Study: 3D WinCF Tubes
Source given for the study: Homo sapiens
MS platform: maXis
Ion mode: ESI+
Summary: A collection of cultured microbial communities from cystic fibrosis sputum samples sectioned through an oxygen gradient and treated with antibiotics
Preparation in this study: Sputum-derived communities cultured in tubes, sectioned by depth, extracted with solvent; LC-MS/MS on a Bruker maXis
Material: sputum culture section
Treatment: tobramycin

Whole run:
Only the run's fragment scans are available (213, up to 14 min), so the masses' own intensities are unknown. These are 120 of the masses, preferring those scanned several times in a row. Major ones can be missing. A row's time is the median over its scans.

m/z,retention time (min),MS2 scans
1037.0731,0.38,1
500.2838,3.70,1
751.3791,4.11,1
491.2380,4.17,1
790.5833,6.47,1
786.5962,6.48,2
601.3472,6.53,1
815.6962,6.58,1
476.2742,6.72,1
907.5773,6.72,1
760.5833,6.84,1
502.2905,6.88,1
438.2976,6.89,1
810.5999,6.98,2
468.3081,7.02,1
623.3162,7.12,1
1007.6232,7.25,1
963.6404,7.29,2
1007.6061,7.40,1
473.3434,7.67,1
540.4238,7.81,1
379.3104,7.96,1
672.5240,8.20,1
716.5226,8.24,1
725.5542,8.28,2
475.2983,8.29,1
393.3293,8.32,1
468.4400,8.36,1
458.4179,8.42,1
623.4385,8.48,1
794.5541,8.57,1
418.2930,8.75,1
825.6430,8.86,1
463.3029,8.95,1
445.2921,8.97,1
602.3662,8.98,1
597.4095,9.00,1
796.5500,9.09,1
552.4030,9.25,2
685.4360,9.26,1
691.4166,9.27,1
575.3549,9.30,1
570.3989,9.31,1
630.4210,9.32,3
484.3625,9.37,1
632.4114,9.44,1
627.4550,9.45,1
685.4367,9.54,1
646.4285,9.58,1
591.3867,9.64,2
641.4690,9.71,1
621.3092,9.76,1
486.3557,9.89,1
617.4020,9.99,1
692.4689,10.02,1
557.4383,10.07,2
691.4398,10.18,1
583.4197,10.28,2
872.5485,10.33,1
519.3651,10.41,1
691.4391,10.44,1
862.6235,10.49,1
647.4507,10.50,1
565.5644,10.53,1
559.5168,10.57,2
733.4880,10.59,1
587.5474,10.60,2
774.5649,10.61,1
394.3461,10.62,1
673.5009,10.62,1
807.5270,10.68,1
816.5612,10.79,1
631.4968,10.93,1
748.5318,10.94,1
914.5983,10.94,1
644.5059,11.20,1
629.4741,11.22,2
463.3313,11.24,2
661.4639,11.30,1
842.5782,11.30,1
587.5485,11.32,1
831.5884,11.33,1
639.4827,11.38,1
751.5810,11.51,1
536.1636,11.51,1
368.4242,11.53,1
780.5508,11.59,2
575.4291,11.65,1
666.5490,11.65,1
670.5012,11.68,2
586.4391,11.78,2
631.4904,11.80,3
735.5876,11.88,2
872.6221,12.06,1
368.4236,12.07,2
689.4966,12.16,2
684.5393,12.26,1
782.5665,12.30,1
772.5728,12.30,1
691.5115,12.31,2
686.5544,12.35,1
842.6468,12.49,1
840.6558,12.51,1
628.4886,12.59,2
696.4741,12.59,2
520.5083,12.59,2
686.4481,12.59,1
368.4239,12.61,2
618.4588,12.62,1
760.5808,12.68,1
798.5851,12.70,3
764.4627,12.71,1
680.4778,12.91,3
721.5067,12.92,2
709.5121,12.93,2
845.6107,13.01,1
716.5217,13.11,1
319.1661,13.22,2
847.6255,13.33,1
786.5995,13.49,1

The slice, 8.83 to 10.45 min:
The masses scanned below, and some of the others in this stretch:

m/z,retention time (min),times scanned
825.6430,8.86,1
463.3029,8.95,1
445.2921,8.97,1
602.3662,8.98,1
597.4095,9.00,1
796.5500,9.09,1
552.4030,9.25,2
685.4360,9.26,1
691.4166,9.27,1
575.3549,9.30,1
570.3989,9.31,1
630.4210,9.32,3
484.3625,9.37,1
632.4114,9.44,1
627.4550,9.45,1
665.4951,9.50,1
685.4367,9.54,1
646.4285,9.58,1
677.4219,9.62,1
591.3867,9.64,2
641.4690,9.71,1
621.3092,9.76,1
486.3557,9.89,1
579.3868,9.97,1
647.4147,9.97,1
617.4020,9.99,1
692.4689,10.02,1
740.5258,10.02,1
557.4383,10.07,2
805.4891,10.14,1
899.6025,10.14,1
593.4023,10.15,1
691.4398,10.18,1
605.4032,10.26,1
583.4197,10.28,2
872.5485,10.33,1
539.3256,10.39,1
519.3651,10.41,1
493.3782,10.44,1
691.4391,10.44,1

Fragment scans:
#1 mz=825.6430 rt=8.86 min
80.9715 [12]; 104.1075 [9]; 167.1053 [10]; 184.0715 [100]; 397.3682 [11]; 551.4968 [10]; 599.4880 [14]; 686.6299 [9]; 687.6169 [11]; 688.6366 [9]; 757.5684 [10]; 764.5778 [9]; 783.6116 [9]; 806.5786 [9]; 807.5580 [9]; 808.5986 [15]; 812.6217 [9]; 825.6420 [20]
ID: Tentative composition C47H90N2O7P+. A better scan would help confirm this.
Peak formulas, by exact mass:
825.6420 C47H90N2O7P+ (precursor)
167.1053 C10H15O2+
104.1075 C5H14NO+

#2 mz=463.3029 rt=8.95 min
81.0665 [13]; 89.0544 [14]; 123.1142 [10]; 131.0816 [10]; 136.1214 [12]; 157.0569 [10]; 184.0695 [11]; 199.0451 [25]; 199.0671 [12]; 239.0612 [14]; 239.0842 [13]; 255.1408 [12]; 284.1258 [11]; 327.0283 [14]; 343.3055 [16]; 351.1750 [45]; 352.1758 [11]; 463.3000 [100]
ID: Tentative composition C26H40N4NaO2+. This ion alone may not settle the call.

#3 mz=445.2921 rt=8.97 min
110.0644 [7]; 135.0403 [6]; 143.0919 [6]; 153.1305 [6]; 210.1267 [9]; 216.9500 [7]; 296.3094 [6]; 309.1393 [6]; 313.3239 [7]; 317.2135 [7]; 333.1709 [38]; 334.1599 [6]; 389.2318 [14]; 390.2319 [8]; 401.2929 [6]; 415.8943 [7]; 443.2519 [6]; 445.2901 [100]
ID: Tentative composition C25H42NaO5+. This ion alone may not settle the call.

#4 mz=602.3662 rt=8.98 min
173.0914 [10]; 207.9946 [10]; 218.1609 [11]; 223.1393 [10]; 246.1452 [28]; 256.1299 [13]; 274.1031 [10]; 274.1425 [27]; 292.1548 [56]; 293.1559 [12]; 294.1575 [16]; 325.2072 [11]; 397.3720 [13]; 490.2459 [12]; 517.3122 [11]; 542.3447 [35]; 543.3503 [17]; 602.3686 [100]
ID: Precursor loses C2H4O2 to 542.3447.

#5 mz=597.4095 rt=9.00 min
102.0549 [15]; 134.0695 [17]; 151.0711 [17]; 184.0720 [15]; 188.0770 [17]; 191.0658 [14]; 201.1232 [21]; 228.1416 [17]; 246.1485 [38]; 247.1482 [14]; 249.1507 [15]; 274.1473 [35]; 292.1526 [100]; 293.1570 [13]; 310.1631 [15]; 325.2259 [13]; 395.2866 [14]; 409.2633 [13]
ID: By mass alone: 102.0549 C4H8NO2+. Tentative formulas, best first: C32H57N2O8+ 0.08.

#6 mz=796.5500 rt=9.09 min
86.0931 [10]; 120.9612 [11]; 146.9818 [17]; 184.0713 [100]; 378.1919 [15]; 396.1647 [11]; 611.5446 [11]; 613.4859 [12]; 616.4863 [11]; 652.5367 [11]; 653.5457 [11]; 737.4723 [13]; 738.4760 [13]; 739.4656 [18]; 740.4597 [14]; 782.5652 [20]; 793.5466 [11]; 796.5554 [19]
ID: Tentative composition C44H79NO9P+.
Peak formulas, by exact mass:
796.5554 C44H79NO9P+ (precursor)
737.4723 C41H70O9P+ loss of C3H9N
653.5457 C43H73O4+ loss of CH6NO5P
616.4863 C38H67NO3P+ loss of C6H12O6
378.1919 C20H28NO6+

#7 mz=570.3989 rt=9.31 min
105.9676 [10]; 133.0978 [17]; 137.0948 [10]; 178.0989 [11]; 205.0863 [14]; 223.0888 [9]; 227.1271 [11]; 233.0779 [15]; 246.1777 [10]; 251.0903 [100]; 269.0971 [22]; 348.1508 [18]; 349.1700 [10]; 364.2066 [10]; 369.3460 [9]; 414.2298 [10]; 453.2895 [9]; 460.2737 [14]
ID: Unknown.

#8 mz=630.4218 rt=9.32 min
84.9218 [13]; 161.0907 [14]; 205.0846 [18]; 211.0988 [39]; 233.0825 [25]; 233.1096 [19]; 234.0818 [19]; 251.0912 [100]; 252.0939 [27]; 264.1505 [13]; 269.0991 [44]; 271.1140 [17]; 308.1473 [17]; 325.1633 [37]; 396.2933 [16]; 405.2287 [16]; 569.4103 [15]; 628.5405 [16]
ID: Tentative composition C33H60NO10+. A better scan would help confirm this.
Peak formulas, by exact mass:
396.2933 C19H42NO7+
325.1633 C17H25O6+
308.1473 C16H22NO5+
269.0991 C13H17O6+
251.0912 C13H15O5+
205.0846 C12H13O3+

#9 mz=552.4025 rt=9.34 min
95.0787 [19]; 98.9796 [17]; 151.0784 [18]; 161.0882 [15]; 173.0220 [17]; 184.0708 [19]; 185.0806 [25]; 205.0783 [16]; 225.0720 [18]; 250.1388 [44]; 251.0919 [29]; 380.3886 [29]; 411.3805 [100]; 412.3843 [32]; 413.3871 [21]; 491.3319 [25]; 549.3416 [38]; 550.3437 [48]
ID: Tentative composition C28H59NO7P+.

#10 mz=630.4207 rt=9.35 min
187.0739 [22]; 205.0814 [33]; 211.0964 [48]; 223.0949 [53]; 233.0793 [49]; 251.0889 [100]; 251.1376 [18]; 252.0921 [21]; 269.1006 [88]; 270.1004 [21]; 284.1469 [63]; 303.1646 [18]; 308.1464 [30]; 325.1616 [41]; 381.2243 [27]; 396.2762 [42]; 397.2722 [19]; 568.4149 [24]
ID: Tentative composition C33H60NO10+. A better scan would help confirm this.
Peak formulas, by exact mass:
396.2762 C22H38NO5+
381.2243 C21H33O6+
325.1616 C17H25O6+
308.1464 C16H22NO5+
284.1469 C14H22NO5+
269.1006 C13H17O6+
251.0889 C13H15O5+
233.0793 C13H13O4+
223.0949 C12H15O4+
211.0964 C11H15O4+
187.0739 C12H11O2+

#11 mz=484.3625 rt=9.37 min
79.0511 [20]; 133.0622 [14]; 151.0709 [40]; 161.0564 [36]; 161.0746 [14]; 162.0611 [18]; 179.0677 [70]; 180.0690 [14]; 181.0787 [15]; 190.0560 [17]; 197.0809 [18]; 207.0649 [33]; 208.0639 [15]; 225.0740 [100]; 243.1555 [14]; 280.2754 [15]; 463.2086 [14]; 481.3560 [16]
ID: Tentative composition C27H50NO6+. A better scan would help confirm this. Much of the strong signal is not assigned to this ion.

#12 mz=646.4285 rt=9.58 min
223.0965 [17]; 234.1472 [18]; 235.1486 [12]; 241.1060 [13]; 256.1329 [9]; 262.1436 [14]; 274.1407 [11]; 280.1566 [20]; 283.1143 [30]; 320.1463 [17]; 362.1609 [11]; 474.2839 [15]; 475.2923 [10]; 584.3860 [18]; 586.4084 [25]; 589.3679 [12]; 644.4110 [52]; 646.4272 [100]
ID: Precursor loses C2H4O2 to 586.4084.

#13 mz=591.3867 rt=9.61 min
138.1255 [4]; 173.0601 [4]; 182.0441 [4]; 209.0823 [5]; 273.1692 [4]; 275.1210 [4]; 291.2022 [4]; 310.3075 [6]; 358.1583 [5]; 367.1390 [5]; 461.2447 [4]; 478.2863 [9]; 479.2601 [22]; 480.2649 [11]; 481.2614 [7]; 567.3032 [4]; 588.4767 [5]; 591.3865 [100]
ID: Tentative composition C34H55O8+. A better scan would help confirm this.

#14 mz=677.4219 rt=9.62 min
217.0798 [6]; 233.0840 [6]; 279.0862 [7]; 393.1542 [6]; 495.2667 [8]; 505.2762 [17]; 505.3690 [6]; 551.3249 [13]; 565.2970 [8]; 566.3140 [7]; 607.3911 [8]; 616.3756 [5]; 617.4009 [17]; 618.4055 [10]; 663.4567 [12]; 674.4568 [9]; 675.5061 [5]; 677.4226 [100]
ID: Precursor loses C2H4O2 to 617.4009.

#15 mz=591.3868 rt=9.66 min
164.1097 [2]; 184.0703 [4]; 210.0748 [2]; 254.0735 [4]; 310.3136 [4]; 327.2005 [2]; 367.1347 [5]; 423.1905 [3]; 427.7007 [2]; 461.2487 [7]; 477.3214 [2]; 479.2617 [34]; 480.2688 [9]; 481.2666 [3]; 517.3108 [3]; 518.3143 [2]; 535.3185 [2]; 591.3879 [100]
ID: Tentative composition C34H55O8+. A better scan would help confirm this.
Peak formulas, by exact mass:
591.3879 C34H55O8+ (precursor)
517.3108 C30H45O7+ loss of C4H10O
479.2617 C26H39O8+ loss of C8H16
477.3214 C28H45O6+ loss of C6H10O2
461.2487 C26H37O7+ loss of C8H18O
367.1347 C18H23O8+
327.2005 C14H31O8+

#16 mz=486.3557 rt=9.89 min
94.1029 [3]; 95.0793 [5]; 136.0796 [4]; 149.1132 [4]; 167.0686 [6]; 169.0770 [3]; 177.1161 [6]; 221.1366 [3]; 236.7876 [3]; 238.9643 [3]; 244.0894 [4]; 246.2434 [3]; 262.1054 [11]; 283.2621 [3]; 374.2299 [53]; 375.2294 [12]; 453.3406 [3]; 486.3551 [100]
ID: Likely formula C28H49NO4 ([M+Na]+, ion C28H49NNaO4+). Class: Fatty Acyls. This ion alone may not settle the call.
Peak formulas, by exact mass:
486.3551 C28H49NNaO4+ (precursor)
374.2299 C20H33NNaO4+ loss of C8H16
283.2621 C18H35O2+
246.2434 C14H32NO2+

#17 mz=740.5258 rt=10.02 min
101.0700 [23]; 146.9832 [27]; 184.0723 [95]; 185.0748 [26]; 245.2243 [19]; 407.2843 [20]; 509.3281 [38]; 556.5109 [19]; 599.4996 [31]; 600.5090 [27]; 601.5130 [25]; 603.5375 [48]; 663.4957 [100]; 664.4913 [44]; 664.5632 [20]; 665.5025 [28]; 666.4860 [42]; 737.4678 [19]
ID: Tentative composition C41H75NO8P+. Class: Glycerophospholipids.
Peak formulas, by exact mass:
664.4913 C35H71NO8P+ loss of C6H4
663.4957 C36H72O8P+ loss of C5H3N
603.5375 C39H71O4+ loss of C2H4NO4P
600.5090 C35H71NO4P+ loss of C6H4O4
599.4996 C39H67O4+ loss of C2H8NO4P
245.2243 C18H29+
146.9832 C4H4O4P+

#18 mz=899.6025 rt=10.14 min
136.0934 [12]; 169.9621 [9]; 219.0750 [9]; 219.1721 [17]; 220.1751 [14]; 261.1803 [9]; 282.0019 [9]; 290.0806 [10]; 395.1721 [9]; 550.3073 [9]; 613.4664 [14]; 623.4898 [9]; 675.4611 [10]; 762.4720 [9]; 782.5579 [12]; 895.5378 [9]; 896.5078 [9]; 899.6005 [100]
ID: Tentative composition C56H83O9+. This ion alone may not settle the call.

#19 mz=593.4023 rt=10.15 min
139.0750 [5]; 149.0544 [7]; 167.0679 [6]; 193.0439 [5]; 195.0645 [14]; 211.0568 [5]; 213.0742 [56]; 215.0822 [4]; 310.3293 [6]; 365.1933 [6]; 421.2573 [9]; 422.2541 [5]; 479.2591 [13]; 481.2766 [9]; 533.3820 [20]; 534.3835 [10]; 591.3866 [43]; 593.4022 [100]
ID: [M+Na]+ of C32H58O8; best candidate, uncertain: tris(2-ethylhexyl) 2-acetyloxypropane-1,2,3-tricarboxylate, CCCCC(CC)COC(=O)CC(CC(=O)OCC(CC)CCCC)(OC(C)=O)C(=O)OCC(CC)CCCC. Class: Carboxylic acids and derivatives.
Peak formulas, by exact mass:
593.4022 C32H58NaO8+ (precursor)
481.2766 C24H42NaO8+ loss of C8H16
479.2591 C24H40NaO8+ loss of C8H18
421.2573 C22H38NaO6+ loss of C10H20O2
365.1933 C18H30NaO6+
211.0568 C8H12NaO5+
195.0645 C10H11O4+
167.0679 C7H12NaO3+
139.0750 C8H11O2+
Chance of each structure for C32H58O8 [M+Na]+:
0.54 tris(2-ethylhexyl) 2-acetyloxypropane-1,2,3-tricarboxylate, CCCCC(CC)COC(=O)CC(CC(=O)OCC(CC)CCCC)(OC(C)=O)C(=O)OCC(CC)CCCC
0.06 CC(=O)OC(CC(=O)OCCCCCC(C)C)(CC(=O)OCCCCCC(C)C)C(=O)OCCCCCC(C)C
0.40 none of these

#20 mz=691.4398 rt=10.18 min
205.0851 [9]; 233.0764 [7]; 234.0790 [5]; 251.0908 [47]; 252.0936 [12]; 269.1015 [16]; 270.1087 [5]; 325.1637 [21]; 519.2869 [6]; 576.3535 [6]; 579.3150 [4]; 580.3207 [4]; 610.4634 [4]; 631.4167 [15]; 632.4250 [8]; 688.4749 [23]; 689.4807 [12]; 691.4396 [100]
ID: Likely formula C37H64O10 ([M+Na]+, ion C37H64NaO10+).
Peak formulas, by exact mass:
691.4396 C37H64NaO10+ (precursor)
631.4167 C35H60NaO8+ loss of C2H4O2
579.3150 C29H48NaO10+ loss of C8H16
519.2869 C27H44NaO8+ loss of C10H20O2
269.1015 C13H17O6+
251.0908 C13H15O5+
233.0764 C11H14NaO4+
205.0851 C12H13O3+

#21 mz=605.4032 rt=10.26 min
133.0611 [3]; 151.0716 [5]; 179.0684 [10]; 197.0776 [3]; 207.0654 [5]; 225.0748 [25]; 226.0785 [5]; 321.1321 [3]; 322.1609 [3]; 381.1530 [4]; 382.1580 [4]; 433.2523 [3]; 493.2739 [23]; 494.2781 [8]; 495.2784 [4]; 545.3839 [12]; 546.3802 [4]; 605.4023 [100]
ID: Tentative composition C33H58NaO8+.
Peak formulas, by exact mass:
605.4023 C33H58NaO8+ (precursor)
493.2739 C25H42NaO8+ loss of C8H16
433.2523 C23H38NaO6+ loss of C10H20O2
381.1530 C17H26NaO8+
225.0748 C11H13O5+
207.0654 C11H11O4+
197.0776 C8H14NaO4+
151.0716 C7H12NaO2+
133.0611 C7H10NaO+

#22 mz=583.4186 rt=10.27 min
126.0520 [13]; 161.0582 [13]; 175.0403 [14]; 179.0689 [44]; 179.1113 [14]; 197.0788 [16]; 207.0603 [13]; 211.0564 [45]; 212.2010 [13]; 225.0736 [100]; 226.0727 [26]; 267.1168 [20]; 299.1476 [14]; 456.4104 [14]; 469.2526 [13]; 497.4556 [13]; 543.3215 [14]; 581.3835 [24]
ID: Tentative composition C33H59O8+. This ion alone may not settle the call.

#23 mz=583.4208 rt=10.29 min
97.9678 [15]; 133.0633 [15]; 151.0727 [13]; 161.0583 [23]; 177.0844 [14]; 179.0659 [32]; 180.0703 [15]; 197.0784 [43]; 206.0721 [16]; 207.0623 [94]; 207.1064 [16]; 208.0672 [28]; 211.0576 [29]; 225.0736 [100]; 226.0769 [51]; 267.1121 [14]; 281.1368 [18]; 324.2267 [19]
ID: Tentative composition C33H59O8+. This ion alone may not settle the call.

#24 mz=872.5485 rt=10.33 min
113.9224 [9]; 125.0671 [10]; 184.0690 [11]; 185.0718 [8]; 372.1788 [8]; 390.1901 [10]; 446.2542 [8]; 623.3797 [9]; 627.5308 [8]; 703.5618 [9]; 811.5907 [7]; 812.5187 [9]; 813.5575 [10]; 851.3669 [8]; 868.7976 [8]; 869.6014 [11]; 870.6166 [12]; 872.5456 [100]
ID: Tentative composition C47H80NNaO10P+. This ion alone may not settle the call.

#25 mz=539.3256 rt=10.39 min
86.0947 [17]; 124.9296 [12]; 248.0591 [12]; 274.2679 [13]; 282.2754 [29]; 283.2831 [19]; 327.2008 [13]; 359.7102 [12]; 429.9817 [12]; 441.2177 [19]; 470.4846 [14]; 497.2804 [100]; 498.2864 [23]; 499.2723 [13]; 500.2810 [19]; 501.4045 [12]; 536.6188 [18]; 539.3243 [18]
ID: Precursor loses C3H6 to 497.2804. By mass alone: 86.0947 C5H12N+. Possible markers: 86.0947 (leucine or isoleucine immonium).

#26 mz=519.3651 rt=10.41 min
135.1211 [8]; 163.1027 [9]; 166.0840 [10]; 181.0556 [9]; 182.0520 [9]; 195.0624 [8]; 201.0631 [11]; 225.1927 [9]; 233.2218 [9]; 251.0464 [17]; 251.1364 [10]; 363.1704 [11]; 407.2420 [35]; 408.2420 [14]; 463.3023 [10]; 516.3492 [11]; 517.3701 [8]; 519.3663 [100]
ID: Tentative composition C29H52NaO6+. A better scan would help confirm this.

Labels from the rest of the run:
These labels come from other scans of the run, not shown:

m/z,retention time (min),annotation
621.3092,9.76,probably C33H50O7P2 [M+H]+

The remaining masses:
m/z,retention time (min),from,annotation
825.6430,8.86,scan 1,tentatively C47H90N2O7P+
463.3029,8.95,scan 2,tentatively C26H40N4NaO2+
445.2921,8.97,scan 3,tentatively C25H42NaO5+
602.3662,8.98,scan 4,not assigned
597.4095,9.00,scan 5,not assigned
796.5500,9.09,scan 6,tentatively C44H79NO9P+
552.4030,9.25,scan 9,tentatively C28H59NO7P+
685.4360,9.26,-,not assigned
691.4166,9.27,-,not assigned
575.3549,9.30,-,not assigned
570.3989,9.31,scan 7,not assigned
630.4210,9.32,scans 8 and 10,tentatively C33H60NO10+
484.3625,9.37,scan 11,tentatively C27H50NO6+ (the spectrum may be mixed)
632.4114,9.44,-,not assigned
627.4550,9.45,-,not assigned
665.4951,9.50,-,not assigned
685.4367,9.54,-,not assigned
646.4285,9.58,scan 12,not assigned
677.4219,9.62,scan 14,not assigned
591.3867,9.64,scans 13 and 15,tentatively C34H55O8+
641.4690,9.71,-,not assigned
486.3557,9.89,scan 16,probably C28H49NO4 [M+Na]+
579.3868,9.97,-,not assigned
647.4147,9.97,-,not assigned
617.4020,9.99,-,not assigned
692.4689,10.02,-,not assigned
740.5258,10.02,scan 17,tentatively C41H75NO8P+
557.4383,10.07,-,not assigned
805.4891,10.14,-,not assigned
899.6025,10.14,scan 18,tentatively C56H83O9+
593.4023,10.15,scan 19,"tentatively tris(2-ethylhexyl) 2-acetyloxypropane-1,2,3-tricarboxylate, C32H58O8 [M+Na]+, usually a lab contaminant"
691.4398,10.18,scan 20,probably C37H64O10 [M+Na]+
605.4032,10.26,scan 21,tentatively C33H58NaO8+
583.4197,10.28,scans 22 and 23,tentatively C33H59O8+
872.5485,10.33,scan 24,tentatively C47H80NNaO10P+
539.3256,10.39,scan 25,not assigned
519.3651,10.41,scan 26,tentatively C29H52NaO6+
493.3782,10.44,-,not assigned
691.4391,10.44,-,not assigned